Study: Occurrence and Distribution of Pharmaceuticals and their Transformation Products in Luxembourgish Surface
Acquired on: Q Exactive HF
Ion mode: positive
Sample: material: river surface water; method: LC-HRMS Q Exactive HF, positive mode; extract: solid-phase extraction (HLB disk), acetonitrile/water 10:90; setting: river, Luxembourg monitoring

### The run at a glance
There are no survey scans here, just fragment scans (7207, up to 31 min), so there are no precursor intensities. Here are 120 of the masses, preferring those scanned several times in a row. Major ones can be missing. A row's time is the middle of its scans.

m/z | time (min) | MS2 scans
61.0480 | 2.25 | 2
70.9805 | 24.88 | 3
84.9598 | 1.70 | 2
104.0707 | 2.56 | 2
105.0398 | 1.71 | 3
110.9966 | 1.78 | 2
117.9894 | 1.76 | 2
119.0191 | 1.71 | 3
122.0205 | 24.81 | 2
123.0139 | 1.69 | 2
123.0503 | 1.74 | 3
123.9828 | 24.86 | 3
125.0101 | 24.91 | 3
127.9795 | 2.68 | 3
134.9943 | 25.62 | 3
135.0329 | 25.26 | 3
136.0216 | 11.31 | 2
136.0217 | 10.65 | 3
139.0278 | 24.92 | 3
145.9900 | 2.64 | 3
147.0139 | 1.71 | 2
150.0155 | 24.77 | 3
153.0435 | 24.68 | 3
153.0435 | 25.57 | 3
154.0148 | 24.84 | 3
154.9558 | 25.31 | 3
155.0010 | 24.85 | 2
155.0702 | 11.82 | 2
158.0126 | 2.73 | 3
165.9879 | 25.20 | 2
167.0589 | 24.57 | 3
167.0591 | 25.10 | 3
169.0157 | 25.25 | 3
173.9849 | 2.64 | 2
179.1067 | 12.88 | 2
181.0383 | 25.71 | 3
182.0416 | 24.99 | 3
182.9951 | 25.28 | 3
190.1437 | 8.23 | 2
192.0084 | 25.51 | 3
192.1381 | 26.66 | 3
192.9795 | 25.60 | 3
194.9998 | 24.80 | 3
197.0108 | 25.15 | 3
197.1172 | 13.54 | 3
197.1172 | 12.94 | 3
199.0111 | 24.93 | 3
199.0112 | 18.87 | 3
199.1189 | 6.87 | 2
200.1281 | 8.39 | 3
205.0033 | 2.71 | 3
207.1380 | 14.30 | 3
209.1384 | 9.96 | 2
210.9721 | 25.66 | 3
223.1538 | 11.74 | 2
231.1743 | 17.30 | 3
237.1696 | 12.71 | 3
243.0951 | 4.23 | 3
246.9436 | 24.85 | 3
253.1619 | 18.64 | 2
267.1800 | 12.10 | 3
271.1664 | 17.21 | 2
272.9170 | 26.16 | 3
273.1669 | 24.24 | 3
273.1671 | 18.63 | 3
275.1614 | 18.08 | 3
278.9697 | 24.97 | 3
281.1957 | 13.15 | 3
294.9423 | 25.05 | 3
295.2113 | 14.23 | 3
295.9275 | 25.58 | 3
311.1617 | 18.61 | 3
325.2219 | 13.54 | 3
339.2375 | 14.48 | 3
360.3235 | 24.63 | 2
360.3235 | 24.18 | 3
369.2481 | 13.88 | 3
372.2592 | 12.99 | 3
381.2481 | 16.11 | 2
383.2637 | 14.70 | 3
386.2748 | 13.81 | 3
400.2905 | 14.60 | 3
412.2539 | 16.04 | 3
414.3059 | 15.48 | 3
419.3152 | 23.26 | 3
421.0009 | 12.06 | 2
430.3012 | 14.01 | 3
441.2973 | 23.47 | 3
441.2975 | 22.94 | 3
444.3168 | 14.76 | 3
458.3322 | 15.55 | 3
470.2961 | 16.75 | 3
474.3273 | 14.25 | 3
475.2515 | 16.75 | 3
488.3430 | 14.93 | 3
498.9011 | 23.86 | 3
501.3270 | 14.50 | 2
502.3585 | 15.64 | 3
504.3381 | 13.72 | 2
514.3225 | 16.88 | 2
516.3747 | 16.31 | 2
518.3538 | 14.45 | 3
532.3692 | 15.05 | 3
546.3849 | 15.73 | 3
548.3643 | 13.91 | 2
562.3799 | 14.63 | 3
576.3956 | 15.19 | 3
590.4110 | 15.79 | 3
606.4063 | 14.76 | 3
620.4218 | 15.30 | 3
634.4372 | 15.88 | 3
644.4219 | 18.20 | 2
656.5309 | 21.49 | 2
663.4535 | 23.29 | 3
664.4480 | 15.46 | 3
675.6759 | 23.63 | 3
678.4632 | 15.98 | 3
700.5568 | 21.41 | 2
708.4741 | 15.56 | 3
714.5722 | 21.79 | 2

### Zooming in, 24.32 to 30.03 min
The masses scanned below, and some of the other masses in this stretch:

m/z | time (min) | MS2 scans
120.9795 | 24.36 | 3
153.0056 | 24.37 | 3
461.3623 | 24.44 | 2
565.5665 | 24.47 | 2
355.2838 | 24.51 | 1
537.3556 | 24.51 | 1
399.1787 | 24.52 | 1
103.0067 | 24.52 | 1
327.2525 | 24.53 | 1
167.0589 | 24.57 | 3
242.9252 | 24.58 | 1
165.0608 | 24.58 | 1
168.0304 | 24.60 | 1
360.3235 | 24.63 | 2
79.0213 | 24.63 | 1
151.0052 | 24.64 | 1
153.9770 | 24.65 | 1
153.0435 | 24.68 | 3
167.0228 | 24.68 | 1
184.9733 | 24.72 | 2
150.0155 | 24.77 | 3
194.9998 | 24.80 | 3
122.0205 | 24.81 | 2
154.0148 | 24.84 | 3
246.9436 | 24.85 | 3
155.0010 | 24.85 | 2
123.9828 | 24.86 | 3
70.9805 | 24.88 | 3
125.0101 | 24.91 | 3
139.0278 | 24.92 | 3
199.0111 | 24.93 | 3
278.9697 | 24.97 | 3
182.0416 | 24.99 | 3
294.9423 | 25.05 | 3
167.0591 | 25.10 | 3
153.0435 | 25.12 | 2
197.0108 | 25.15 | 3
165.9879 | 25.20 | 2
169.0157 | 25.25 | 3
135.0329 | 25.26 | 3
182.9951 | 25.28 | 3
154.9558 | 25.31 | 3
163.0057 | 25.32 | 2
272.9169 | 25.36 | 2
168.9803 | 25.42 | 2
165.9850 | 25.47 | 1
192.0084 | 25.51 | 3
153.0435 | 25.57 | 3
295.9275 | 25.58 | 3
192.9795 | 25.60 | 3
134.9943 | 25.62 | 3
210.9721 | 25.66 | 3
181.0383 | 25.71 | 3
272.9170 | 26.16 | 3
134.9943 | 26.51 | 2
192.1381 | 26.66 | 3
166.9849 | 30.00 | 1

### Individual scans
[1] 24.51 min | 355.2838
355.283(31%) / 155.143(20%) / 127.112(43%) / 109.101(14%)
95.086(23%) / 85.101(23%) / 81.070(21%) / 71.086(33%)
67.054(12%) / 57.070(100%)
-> The ion is C21H39O4+. Possibly formed in the source. Estimated probability 0.98.
Peaks: 57.070 C4H9+; 67.054 C5H7+; 71.086 C5H11+; 81.070 C6H9+; 85.101 C6H13+; 95.086 C7H11+; 109.101 C8H13+; 127.112 C8H15O+; 155.143 C10H19O+; 355.283 C21H39O4+ precursor

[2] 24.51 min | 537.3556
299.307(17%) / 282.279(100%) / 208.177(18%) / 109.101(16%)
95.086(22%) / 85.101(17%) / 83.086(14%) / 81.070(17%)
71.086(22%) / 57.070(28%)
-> The ion is C29H54KO6+. Estimated probability 0.94. Likely class: Glycerolipids. This ion alone may not settle the call.
Peaks: 57.070 C4H9+; 71.086 C5H11+; 81.070 C6H9+; 83.086 C6H11+; 85.101 C6H13+; 95.086 C7H11+; 109.101 C8H13+

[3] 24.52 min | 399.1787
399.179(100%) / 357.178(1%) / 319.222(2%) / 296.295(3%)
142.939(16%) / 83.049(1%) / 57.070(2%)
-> Losses from the precursor: SO3 to 319.222. Small ions: 83.049 C5H7O+, 57.070 C4H9+. Candidate ion formulas, none certain: C18H32KO7+, score 0.12. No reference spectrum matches.

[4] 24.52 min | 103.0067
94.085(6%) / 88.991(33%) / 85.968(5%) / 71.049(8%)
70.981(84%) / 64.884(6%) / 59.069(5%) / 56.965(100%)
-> Reads as calcium adduct ion (CaC2H7O2+). Estimated probability 0.87.

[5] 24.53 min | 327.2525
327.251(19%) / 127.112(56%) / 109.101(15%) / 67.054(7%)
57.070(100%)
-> The ion is C19H35O4+. Possibly formed in the source. Estimated probability 0.99.
Peaks: 57.070 C4H9+; 67.054 C5H7+; 109.101 C8H13+; 127.112 C8H15O+; 327.251 C19H35O4+ precursor

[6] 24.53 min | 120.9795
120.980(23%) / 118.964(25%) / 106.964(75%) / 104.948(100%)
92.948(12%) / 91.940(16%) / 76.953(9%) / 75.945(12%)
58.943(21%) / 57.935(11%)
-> Likely inorganic or metal-containing ion. Estimated probability 0.80.

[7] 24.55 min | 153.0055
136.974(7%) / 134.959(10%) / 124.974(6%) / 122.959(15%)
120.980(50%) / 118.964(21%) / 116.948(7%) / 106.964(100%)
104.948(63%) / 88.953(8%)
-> Likely inorganic or metal-containing ion. Estimated probability 0.80.

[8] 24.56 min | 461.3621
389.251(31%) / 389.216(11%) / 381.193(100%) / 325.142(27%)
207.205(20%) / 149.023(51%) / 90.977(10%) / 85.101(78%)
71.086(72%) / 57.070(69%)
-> The ion is C29H49O4+. Estimated probability 0.97. Likely class: Benzene and substituted derivatives.
Peaks: 57.070 C4H9+; 71.086 C5H11+; 85.101 C6H13+; 149.023 C8H5O3+

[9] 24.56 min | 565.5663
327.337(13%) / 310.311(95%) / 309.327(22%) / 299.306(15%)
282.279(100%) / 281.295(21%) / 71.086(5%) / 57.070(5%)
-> [M+H]+ of C36H72N2O2; probably N-[2-(hexadecanoylamino)ethyl]octadecanamide, CCCCCCCCCCCCCCCCCC(=O)NCCNC(=O)CCCCCCCCCCCCCCC or a near isomer. Estimated probability 0.73. Likely class: Fatty Acyls.
Peaks: 57.070 C4H9+; 71.086 C5H11+; 281.295 C18H37N2+; 282.279 C18H36NO+; 299.306 C18H39N2O+; 309.327 C20H41N2+; 310.311 C20H40NO+; 327.337 C20H43N2O+

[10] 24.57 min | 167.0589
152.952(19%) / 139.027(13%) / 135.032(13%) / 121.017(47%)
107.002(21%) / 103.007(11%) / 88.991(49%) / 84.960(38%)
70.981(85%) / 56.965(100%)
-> Losses from the precursor: C2H4 to 139.027, CH4O to 135.032, C2H6O to 121.017. Formula: undetermined. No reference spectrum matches.

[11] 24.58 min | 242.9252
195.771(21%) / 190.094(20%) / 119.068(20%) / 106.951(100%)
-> Likely inorganic or metal-containing ion. Estimated probability 0.65.

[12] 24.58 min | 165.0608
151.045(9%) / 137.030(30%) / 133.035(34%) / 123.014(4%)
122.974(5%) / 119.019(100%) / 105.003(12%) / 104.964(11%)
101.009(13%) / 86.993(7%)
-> Reads as magnesium adduct ion (MgC4H13O5+). Estimated probability 0.94.

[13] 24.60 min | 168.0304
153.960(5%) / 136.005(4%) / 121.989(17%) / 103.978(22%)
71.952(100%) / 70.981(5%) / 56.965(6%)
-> Likely inorganic or metal-containing ion. Estimated probability 0.80.

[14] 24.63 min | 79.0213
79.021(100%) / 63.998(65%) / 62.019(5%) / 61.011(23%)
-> Best structure, with high confidence: Dimethyl sulfoxide, C[S+](C)[O-] (C2H6OS, [M+H]+). Estimated probability 0.90.
Peaks: 61.011 C2H5S+; 79.021 C2H7OS+ precursor
Chance of each structure for C2H6OS [M+H]+: Dimethyl sulfoxide, C[S+](C)[O-] (90%); something else (10%)

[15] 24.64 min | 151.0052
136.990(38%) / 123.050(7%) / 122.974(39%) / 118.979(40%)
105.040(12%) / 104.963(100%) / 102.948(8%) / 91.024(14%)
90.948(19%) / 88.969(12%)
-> Reads as iron adduct ion (FeC3H11O3+). Estimated probability 0.97.

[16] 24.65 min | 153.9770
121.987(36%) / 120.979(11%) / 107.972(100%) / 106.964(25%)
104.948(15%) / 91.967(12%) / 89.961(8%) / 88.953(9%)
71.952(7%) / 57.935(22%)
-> Likely inorganic or metal-containing ion. Estimated probability 0.80.

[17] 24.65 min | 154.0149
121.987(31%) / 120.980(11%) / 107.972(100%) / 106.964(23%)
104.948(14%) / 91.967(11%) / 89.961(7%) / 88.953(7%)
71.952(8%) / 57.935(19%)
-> Likely inorganic or metal-containing ion. Estimated probability 0.80.

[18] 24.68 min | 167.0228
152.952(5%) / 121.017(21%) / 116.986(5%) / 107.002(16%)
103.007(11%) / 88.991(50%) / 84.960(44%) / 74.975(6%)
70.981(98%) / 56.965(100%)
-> Likely inorganic or metal-containing ion. Estimated probability 0.80.

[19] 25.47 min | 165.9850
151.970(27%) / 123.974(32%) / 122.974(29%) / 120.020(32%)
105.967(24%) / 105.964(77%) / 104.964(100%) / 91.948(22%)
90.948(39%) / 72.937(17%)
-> Likely inorganic or metal-containing ion. Estimated probability 0.80.

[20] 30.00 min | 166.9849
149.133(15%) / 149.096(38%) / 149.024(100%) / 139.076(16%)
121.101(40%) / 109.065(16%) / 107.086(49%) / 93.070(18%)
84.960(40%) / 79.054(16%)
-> Formula: undetermined. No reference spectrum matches.

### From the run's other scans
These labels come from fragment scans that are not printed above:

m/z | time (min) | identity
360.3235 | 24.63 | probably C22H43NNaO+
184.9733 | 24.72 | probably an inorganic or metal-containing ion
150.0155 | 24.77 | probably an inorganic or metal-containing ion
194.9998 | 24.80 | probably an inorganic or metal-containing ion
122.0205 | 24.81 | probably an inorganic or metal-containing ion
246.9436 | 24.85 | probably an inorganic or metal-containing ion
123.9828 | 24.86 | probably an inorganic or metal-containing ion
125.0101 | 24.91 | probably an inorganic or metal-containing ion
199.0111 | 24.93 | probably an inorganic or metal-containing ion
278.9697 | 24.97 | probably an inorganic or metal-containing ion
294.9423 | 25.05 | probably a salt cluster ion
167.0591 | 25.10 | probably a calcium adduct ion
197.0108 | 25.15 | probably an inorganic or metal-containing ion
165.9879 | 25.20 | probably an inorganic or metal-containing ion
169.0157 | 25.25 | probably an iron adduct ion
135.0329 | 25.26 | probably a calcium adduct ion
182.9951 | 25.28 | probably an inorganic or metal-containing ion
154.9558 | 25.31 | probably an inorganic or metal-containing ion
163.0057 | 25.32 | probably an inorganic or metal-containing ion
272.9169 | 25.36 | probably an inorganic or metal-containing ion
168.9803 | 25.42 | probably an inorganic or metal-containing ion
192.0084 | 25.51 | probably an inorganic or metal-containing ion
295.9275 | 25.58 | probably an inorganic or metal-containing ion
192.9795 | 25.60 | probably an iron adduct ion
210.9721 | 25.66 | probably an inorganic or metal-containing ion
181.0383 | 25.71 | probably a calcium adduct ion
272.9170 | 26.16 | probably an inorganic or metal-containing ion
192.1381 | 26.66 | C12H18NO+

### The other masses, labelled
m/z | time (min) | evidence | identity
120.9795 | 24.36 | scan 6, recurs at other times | probably an inorganic or metal-containing ion (perhaps background, or a peak's tail)
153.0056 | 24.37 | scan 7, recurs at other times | probably an inorganic or metal-containing ion (perhaps background, or a peak's tail)
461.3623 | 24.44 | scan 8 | C29H49O4+
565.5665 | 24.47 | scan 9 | likely N-[2-(hexadecanoylamino)ethyl]octadecanamide or an isomer, C36H72N2O2 [M+H]+, usually a lab contaminant
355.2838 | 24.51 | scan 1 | C21H39O4+
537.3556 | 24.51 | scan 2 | probably C29H54KO6+
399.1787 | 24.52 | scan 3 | unknown
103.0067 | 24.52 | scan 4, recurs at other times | probably a calcium adduct ion (perhaps background, or a peak's tail)
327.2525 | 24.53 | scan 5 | C19H35O4+
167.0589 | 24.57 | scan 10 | unknown
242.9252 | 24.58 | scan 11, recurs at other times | probably an inorganic or metal-containing ion (perhaps background, or a peak's tail)
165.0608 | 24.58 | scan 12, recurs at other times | probably a magnesium adduct ion (perhaps background, or a peak's tail)
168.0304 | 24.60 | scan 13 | probably an inorganic or metal-containing ion
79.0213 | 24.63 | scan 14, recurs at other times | Dimethyl sulfoxide, C2H6OS [M+H]+, usually a lab contaminant (perhaps background, or a peak's tail)
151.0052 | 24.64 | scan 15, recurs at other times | probably an iron adduct ion (perhaps background, or a peak's tail)
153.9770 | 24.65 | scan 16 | probably an inorganic or metal-containing ion
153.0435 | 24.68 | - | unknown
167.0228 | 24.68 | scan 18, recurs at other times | probably an inorganic or metal-containing ion (perhaps background, or a peak's tail)
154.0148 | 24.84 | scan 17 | probably an inorganic or metal-containing ion
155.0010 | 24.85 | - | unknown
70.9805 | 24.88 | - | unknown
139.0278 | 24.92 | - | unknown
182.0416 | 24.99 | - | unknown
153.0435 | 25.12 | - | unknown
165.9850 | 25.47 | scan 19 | probably an inorganic or metal-containing ion
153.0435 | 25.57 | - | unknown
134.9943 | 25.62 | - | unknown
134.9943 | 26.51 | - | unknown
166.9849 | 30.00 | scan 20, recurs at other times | unknown (perhaps background, or a peak's tail)